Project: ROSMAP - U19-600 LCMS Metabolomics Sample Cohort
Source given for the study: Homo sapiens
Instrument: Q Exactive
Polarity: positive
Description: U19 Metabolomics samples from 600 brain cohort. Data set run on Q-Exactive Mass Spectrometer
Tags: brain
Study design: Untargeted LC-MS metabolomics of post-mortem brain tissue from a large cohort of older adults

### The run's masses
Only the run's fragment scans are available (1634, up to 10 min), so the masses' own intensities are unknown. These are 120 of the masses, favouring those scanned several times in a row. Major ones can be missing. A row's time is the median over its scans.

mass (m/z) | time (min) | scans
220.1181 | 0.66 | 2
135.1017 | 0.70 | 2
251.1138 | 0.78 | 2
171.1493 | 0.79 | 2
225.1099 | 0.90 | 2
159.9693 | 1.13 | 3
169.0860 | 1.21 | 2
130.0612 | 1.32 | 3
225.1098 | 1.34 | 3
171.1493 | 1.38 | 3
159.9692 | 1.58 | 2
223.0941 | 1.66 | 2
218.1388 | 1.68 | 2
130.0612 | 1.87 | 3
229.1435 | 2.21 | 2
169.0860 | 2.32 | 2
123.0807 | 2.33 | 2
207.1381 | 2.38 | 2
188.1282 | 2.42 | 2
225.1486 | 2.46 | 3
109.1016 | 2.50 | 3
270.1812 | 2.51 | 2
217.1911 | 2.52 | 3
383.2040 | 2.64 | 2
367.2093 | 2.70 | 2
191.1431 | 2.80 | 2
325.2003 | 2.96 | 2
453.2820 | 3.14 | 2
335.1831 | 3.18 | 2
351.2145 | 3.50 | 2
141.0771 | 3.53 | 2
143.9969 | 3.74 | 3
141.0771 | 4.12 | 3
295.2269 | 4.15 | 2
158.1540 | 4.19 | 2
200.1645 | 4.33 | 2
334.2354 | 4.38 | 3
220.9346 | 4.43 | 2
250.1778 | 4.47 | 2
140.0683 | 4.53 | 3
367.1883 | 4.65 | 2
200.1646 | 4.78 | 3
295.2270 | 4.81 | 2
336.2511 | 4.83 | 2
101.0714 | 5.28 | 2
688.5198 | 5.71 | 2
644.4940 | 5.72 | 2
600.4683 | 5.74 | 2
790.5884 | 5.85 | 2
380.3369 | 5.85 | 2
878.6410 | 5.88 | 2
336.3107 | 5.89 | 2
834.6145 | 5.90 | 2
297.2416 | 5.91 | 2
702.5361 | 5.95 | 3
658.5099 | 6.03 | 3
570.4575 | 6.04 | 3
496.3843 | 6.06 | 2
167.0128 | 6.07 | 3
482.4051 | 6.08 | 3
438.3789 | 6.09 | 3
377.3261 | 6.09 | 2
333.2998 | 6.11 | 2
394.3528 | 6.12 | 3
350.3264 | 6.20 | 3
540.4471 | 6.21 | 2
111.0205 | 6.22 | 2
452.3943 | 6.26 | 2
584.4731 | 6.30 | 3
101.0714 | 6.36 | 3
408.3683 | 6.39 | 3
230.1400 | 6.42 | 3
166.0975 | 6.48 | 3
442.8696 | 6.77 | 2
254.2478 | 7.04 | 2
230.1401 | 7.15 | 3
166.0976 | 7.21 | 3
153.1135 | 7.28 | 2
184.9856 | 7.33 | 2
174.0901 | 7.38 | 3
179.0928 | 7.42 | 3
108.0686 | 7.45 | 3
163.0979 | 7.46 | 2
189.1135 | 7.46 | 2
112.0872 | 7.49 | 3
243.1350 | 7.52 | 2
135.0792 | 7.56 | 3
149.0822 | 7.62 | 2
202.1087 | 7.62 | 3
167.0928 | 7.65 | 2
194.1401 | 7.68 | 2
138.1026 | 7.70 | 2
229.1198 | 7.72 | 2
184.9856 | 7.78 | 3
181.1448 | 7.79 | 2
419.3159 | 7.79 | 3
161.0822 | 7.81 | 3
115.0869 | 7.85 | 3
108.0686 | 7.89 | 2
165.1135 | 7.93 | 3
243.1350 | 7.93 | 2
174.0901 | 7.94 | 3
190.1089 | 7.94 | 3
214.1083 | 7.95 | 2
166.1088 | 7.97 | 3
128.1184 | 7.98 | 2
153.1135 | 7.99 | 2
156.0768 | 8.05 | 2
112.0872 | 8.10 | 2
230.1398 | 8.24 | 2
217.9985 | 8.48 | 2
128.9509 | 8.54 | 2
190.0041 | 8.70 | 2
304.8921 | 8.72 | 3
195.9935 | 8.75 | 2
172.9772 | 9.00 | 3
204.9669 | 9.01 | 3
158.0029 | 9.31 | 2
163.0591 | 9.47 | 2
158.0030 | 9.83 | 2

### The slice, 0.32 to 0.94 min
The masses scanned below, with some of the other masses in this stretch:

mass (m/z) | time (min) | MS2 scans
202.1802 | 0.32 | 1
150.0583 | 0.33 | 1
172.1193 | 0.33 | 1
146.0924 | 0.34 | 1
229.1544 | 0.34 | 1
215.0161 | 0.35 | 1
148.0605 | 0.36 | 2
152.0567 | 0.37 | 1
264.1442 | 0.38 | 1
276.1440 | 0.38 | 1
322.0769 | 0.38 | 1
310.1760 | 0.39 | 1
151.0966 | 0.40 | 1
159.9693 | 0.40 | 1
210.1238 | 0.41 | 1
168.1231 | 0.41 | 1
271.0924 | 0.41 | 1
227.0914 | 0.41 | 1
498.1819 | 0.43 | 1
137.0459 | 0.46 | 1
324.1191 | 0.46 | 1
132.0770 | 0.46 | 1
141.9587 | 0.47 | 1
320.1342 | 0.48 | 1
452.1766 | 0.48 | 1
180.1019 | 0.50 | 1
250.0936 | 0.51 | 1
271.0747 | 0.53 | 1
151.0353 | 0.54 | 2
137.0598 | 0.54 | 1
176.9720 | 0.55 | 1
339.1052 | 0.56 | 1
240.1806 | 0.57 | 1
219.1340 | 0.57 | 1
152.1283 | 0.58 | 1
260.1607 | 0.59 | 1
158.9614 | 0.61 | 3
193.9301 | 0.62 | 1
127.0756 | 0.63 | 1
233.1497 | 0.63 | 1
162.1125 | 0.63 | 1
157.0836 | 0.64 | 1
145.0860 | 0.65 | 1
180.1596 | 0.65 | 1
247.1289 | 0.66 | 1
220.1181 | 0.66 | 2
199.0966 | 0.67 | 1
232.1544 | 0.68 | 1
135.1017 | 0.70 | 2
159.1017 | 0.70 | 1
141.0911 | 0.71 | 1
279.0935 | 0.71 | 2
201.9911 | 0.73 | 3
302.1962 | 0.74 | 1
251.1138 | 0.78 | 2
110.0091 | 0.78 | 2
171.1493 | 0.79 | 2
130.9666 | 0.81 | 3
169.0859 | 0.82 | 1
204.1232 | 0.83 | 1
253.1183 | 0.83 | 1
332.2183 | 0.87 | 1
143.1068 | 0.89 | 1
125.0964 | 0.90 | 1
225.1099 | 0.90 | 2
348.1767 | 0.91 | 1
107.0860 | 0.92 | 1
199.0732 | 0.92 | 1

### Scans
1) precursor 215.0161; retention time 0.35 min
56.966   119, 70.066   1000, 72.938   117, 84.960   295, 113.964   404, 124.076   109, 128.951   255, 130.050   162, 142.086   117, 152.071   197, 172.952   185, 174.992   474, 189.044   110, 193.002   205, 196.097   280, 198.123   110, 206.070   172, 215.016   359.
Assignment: Unassigned.

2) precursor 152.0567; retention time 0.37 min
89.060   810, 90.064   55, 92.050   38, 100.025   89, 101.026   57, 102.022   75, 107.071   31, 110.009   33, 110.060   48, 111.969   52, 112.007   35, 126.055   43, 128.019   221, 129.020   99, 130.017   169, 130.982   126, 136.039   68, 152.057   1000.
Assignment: Best ion formula, uncertain: C5H6N5O+. Some main peaks are unassigned, so the spectrum may be mixed.

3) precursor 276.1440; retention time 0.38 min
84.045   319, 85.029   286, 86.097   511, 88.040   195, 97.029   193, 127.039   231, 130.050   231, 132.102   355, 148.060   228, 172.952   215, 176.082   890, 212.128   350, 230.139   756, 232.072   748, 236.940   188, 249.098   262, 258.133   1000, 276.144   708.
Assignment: Best ion formula, uncertain: C12H22NO6+.
Annotated peaks: 276.144 = C12H22NO6+ (precursor); 258.133 = C12H20NO5+; 230.139 = C11H20NO4+; 148.060 = C5H10NO4+; 132.102 = C6H14NO2+; 130.050 = C5H8NO3+; 127.039 = C6H7O3+; 97.029 = C5H5O2+; 88.040 = C3H6NO2+; 86.097 = C5H12N+; 85.029 = C4H5O2+; 84.045 = C4H6NO+

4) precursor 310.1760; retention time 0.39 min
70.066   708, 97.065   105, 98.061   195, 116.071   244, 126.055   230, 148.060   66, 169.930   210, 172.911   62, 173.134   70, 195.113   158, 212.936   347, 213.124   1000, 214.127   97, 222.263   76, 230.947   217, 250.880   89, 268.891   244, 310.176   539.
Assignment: [M+H]+ of C15H23N3O4; probably Pro-Pro-Pro, O=C(O)C1CCCN1C(=O)C1CCCN1C(=O)C1CCCN1 or a near isomer. Class: Polypeptides.
Annotated peaks: 310.176 = C15H24N3O4+ (precursor); 213.124 = C10H17N2O3+; 195.113 = C10H15N2O2+; 148.060 = C5H10NO4+; 126.055 = C6H8NO2+; 116.071 = C5H10NO2+; 98.061 = C5H8NO+; 97.065 = C6H9O+; 70.066 = C4H8N+

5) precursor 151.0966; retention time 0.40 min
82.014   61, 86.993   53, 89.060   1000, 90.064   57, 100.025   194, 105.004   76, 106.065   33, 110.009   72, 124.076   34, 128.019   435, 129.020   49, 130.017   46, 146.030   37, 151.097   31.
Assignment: [M+H]+ of C6H14O4, probably Triethylene glycol, OCCOCCOCCO. Class: Organooxygen compounds.
Annotated peaks: 151.097 = C6H15O4+ (precursor); 89.060 = C4H9O2+ from *CCOCCO
Ranked candidates for C6H14O4 [M+H]+: 0.79 Triethylene glycol, OCCOCCOCCO; 0.21 other

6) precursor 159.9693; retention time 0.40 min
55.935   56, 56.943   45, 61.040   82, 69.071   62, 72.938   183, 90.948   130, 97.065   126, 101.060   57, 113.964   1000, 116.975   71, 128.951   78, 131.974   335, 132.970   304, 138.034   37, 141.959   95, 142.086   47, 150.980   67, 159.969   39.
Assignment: Likely inorganic or metal-containing ion.

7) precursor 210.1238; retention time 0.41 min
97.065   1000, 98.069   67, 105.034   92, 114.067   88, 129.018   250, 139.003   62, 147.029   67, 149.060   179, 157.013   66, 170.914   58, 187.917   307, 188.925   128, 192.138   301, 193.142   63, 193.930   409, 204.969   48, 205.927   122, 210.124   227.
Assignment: Best ion formula, uncertain: C10H16N3O2+. Some main peaks are unassigned, so the spectrum may be mixed.

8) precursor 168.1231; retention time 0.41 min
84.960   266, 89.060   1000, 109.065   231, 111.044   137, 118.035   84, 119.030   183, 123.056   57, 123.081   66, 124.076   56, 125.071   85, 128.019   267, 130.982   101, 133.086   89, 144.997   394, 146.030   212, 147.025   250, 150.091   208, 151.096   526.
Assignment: Elutes with scan 5, and together they fit one molecule, C6H14O4, as [M+H]+ there and [M+NH4]+ here. [M+NH4]+ of C6H14O4; best candidate, uncertain: Triethylene glycol, OCCOCCOCCO. Some main peaks are unassigned, so the spectrum may be mixed.

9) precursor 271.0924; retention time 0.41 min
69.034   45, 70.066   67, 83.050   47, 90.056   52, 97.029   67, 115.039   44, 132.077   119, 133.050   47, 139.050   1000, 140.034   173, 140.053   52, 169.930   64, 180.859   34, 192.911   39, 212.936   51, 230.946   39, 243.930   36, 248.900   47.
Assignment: Best ion formula, uncertain: C11H15N2O6+.
Annotated peaks: 140.034 = C6H6NO3+; 139.050 = C6H7N2O2+; 133.050 = C5H9O4+; 115.039 = C5H7O3+; 97.029 = C5H5O2+; 90.056 = C3H8NO2+; 83.050 = C5H7O+; 70.066 = C4H8N+; 69.034 = C4H5O+
Ranked candidates for C11H14N2O6 [M+H]+: 0.12 1 Beta-ribofuranosylpyridin-4-one 3-carboxamide, NC(=O)c1cn(C2OC(CO)C(O)C2O)ccc1=O; 0.88 other

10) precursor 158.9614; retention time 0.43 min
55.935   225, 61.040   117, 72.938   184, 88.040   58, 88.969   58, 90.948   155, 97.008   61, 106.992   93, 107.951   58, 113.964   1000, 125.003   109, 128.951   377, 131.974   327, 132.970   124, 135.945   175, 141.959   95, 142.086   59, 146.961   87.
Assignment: Likely salt cluster ion.

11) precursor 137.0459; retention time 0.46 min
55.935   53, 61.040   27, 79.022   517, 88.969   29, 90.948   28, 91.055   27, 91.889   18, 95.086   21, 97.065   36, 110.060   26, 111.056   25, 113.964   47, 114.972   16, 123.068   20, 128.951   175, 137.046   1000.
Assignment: C5H5N4O+; most likely C5H4N4O as [M+H]+. No structure assigned.

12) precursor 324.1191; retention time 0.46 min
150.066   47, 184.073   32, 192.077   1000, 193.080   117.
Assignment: C14H18N3O6+; most likely C14H17N3O6 as [M+H]+. No structure assigned. A better scan would help confirm this.
Annotated peaks: 192.077 = C9H10N3O2+; 150.066 = C7H8N3O+
Ranked candidates for C14H17N3O6 [M+H]+: 0.15 C#CCCC(=O)Nc1ccn(C2OC(CO)C(O)C2O)c(=O)n1 (in silico); 0.85 other

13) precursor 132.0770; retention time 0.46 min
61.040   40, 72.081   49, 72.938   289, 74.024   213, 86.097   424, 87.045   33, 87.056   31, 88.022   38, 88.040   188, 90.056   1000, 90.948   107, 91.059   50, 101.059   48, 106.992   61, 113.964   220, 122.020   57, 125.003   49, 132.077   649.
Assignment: [M+H]+ of C4H9N3O2; best candidate, uncertain: Creatine, CN(CC(=O)O)C(=N)N.
Annotated peaks: 132.077 = C4H10N3O2+ (precursor); 90.056 = C3H8NO2+; 88.040 = C3H6NO2+; 74.024 = C2H4NO2+
Ranked candidates for C4H9N3O2 [M+H]+: 0.66 Creatine, CN(CC(=O)O)C(=N)N; 0.05 2-carbamimidamidopropanoic acid, CC(NC(=N)N)C(=O)O; 0.29 other

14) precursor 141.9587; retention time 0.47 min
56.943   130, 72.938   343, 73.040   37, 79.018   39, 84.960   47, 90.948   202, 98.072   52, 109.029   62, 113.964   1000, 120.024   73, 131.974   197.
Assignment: Likely inorganic or metal-containing ion.

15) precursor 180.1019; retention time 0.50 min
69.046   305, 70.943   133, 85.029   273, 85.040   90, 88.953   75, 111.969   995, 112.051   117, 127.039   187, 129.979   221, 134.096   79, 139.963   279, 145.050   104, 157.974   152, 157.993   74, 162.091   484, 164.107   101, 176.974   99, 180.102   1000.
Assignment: Losses from the precursor: H2O to 162.091. By mass alone: 164.107 C10H14NO+, 162.091 C10H12NO+, 134.096 C9H12N+, 112.051 C4H6N3O+, 85.029 C4H5O2+.

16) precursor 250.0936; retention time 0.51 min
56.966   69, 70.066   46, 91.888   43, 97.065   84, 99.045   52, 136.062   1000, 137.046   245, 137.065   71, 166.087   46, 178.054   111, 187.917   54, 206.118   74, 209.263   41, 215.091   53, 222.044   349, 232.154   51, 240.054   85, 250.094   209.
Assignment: Composition C10H12N5O3+; not identified further. A better scan would help confirm this.
Annotated peaks: 250.094 = C10H12N5O3+ (precursor); 137.046 = C5H5N4O+; 136.062 = C5H6N5+; 99.045 = C5H7O2+; 97.065 = C6H9O+; 70.066 = C4H8N+

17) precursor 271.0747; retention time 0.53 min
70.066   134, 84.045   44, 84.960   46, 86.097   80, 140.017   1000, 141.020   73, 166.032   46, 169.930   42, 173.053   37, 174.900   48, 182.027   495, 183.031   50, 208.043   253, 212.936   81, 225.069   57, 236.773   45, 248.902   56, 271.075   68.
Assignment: [M+H]+ of C11H14N2O4S; best candidate, uncertain: 3-(Cystein-S-yl)paracetamol, CC(=O)Nc1ccc(O)c(SCC(N)C(=O)O)c1. Class: Carboxylic acids and derivatives.
Annotated peaks: 271.075 = C11H15N2O4S+ (precursor); 225.069 = C10H13N2O2S+; 208.043 = C10H10NO2S+; 182.027 = C8H8NO2S+; 166.032 = C8H8NOS+; 140.017 = C6H6NOS+; 86.097 = C5H12N+; 84.045 = C4H6NO+; 70.066 = C4H8N+
Ranked candidates for C11H14N2O4S [M+H]+: 0.66 3-(Cystein-S-yl)paracetamol, CC(=O)Nc1ccc(O)c(SCC(N)C(=O)O)c1; 0.03 CC(=O)Nc1ccc(O)cc1SCC(N)C(=O)O; 0.31 other

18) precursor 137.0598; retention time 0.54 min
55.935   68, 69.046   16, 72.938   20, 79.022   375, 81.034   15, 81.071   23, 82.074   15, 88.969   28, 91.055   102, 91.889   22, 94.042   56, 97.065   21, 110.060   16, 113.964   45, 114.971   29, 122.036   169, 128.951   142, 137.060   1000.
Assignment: Composition C8H9O2+; not identified further.

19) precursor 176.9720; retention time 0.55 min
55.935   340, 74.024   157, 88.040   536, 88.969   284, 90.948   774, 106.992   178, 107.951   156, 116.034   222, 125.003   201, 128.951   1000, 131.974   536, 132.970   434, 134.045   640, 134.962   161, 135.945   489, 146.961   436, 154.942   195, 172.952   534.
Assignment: Likely inorganic or metal-containing ion.

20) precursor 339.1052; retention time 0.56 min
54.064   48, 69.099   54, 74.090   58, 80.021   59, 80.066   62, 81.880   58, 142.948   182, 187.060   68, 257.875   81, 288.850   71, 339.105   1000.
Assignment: Composition C14H20NaO8+; not identified further. Another ion of the same compound would help confirm this.

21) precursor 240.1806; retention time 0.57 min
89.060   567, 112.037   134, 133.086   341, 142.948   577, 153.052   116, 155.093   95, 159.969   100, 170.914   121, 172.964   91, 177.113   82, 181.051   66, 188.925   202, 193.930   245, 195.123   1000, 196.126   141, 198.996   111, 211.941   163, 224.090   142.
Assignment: Composition C10H26NO5+; not identified further. A better scan would help confirm this. Some main peaks are unassigned, so the spectrum may be mixed.

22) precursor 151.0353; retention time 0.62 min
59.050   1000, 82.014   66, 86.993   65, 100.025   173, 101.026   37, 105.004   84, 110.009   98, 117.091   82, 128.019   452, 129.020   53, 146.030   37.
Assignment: Probably not a sample metabolite as such: magnesium adduct ion, MgC5H7N2O2+. A better scan would help confirm this.

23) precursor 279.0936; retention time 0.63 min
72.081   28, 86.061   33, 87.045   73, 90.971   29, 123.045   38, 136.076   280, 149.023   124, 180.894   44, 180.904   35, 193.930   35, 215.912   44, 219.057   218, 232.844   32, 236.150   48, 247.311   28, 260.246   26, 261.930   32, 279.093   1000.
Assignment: Composition C18H16OP+; not identified further. A better scan would help confirm this.

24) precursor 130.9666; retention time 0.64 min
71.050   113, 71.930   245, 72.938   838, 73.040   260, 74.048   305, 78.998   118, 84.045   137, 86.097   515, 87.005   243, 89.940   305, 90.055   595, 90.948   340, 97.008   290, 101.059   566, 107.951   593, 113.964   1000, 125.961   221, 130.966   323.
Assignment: Probably not a sample metabolite as such: iron adduct ion, FeC2H5NO2+.

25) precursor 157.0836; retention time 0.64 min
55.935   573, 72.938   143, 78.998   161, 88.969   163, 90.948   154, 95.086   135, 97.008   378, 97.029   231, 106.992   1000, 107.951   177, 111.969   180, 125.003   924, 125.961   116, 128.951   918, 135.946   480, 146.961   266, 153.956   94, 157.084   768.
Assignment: Best ion formula, uncertain: C6H14NaO3+. Another ion of the same compound would help confirm this. Some main peaks are unassigned, so the spectrum may be mixed.

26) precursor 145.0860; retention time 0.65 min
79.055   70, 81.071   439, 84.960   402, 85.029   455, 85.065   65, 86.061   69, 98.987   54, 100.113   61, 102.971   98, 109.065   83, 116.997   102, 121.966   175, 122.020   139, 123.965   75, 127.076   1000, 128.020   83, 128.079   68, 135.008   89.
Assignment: C7H13O3+; most likely C7H12O3 as [M+H]+. No structure assigned. A better scan would help confirm this.
Annotated peaks: 127.076 = C7H11O2+; 109.065 = C7H9O+; 85.065 = C5H9O+; 85.029 = C4H5O2+; 81.071 = C6H9+; 79.055 = C6H7+

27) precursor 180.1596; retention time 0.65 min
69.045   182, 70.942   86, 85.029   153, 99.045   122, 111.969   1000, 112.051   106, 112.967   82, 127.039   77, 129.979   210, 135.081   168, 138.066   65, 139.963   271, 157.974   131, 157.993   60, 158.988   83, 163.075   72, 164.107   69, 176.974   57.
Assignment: Likely inorganic or metal-containing ion. A better scan would help confirm this.

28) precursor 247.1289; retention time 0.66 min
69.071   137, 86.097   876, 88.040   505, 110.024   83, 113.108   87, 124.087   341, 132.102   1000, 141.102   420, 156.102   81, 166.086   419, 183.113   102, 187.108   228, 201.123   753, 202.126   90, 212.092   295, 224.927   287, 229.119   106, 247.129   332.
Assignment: Tentatively aspartylleucine, CC(C)CC(NC(=O)C(N)CC(=O)O)C(=O)O or a related isomer (C10H18N2O5, [M+H]+). Class: Carboxylic acids and derivatives.
Annotated peaks: 247.129 = C10H19N2O5+ (precursor); 229.119 = C10H17N2O4+; 212.092 = C10H14NO4+; 201.123 = C9H17N2O3+; 187.108 = C8H15N2O3+; 183.113 = C9H15N2O2+; 166.086 = C9H12NO2+; 156.102 = C8H14NO2+; 141.102 = C7H13N2O+; 132.102 = C6H14NO2+; 113.108 = C6H13N2+; 110.024 = C5H4NO2+; 88.040 = C3H6NO2+; 86.097 = C5H12N+; 69.071 = C5H9+

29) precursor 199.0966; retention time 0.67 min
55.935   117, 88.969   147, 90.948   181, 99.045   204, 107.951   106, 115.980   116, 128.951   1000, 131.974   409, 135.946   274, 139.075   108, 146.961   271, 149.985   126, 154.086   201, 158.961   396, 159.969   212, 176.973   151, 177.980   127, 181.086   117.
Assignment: Composition C10H15O4+; not identified further. A better scan would help confirm this. Some main peaks are unassigned, so the spectrum may be mixed.

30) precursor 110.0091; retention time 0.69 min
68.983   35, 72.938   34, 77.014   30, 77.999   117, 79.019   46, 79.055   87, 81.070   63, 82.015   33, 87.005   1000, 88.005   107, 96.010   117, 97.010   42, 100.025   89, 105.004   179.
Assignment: Probably not a sample metabolite as such: magnesium adduct ion, MgC3H4NO2+.

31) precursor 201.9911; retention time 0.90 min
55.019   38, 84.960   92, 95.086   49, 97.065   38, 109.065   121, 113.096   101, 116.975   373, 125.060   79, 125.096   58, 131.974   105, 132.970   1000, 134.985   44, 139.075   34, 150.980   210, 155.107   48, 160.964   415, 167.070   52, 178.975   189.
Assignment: Likely inorganic or metal-containing ion.

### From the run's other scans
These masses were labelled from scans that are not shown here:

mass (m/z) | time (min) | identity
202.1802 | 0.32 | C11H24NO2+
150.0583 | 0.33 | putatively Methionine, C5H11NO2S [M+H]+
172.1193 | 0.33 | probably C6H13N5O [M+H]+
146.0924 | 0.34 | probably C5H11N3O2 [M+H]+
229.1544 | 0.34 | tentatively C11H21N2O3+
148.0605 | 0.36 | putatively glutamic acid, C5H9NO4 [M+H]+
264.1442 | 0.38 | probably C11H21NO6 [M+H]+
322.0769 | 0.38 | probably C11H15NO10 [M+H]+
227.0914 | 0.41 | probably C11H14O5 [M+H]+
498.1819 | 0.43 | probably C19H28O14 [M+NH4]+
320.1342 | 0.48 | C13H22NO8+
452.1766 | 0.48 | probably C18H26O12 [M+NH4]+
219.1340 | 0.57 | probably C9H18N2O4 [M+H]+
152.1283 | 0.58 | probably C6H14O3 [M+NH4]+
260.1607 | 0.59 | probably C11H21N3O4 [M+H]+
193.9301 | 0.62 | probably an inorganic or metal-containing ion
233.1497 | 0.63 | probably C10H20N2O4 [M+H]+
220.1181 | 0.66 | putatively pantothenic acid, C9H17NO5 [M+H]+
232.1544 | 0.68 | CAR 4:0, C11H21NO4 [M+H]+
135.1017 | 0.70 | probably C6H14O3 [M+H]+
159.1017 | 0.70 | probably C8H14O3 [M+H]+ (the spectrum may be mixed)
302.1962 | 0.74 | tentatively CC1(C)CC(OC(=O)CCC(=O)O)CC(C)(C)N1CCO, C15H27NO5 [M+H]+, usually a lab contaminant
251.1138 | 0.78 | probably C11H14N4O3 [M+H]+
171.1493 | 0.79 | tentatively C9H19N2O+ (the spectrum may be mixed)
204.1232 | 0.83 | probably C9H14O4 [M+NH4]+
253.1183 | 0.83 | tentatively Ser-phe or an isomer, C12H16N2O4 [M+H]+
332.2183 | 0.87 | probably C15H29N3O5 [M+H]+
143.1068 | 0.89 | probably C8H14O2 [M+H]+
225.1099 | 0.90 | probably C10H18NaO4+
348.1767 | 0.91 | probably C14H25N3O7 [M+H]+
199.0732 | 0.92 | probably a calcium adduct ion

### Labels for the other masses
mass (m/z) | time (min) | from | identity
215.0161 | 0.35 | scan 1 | unknown
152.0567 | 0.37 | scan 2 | tentatively C5H6N5O+ (the spectrum may be mixed)
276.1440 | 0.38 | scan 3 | tentatively C12H22NO6+
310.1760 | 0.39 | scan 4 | likely Pro-Pro-Pro or an isomer, C15H23N3O4 [M+H]+
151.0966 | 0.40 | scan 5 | likely Triethylene glycol, C6H14O4 [M+H]+, usually a lab contaminant
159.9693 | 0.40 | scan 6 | probably an inorganic or metal-containing ion
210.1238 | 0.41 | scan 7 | tentatively C10H16N3O2+ (the spectrum may be mixed)
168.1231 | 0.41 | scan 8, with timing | probably [M+NH4]+ of the molecule that gives 151.0966 (likely Triethylene glycol), usually a lab contaminant
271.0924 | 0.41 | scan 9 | tentatively C11H15N2O6+
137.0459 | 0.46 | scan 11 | probably C5H4N4O [M+H]+
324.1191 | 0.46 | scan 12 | probably C14H17N3O6 [M+H]+
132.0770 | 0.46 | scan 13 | tentatively Creatine, C4H9N3O2 [M+H]+
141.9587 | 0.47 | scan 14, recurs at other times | probably an inorganic or metal-containing ion (perhaps background, or a peak's tail)
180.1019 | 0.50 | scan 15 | unknown
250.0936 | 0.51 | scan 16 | probably C10H12N5O3+
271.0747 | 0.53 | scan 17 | tentatively 3-(Cystein-S-yl)paracetamol, C11H14N2O4S [M+H]+
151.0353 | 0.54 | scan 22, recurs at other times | probably a magnesium adduct ion (perhaps background, or a peak's tail)
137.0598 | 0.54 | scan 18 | probably C8H9O2+
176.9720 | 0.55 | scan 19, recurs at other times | probably an inorganic or metal-containing ion (perhaps background, or a peak's tail)
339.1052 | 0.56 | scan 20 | probably C14H20NaO8+
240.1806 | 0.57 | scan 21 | probably C10H26NO5+ (the spectrum may be mixed)
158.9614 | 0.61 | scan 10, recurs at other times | probably a salt cluster ion (perhaps background, or a peak's tail)
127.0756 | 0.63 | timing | probably [M+H-H2O]+ of the molecule that gives 145.0860 (C7H12O3)
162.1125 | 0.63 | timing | probably [M+NH4]+ of the molecule that gives 145.0860 (C7H12O3)
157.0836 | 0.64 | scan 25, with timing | probably [M+Na]+ of the molecule that gives 135.1017 (C6H14O3)
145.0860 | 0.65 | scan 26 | probably C7H12O3 [M+H]+
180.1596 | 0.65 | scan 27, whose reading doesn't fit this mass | unknown
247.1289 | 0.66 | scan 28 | tentatively aspartylleucine or an isomer, C10H18N2O5 [M+H]+
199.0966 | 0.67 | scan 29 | probably C10H15O4+ (the spectrum may be mixed)
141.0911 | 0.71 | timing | probably [M+H-H2O]+ of the molecule that gives 159.1017 (C8H14O3)
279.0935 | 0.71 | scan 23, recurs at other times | probably C18H16OP+ (perhaps background, or a peak's tail)
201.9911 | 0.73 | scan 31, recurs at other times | probably an inorganic or metal-containing ion (perhaps background, or a peak's tail)
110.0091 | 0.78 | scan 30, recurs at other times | probably a magnesium adduct ion (perhaps background, or a peak's tail)
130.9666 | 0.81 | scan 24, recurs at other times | probably an iron adduct ion (perhaps background, or a peak's tail)
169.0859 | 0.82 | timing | probably [M+H-H2O]+ of the molecule that gives 204.1232 (C9H14O4)
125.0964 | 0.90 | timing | probably [M+H-H2O]+ of the molecule that gives 143.1068 (C8H14O2)
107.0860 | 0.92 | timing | probably [M+H-2H2O]+ of the molecule that gives 143.1068 (C8H14O2)

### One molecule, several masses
- At 0.40 min, 2 masses probably come from one molecule, likely Triethylene glycol (C6H14O4), usually a lab contaminant: 151.0966 [M+H]+ and 168.1231 [M+NH4]+.
- At 0.65 min, 3 masses probably come from one molecule, C7H12O3: 145.0860 [M+H]+, 162.1125 [M+NH4]+ and 127.0756 [M+H-H2O]+.
- At 0.70 min, 2 masses probably come from one molecule, C6H14O3: 135.1017 [M+H]+ and 157.0836 [M+Na]+.
- At 0.70 min, 2 masses probably come from one molecule, C8H14O3: 159.1017 [M+H]+ and 141.0911 [M+H-H2O]+.
- At 0.83 min, 2 masses probably come from one molecule, C9H14O4: 204.1232 [M+NH4]+ and 169.0859 [M+H-H2O]+.
- At 0.89 min, 3 masses probably come from one molecule, C8H14O2: 143.1068 [M+H]+, 125.0964 [M+H-H2O]+ and 107.0860 [M+H-2H2O]+.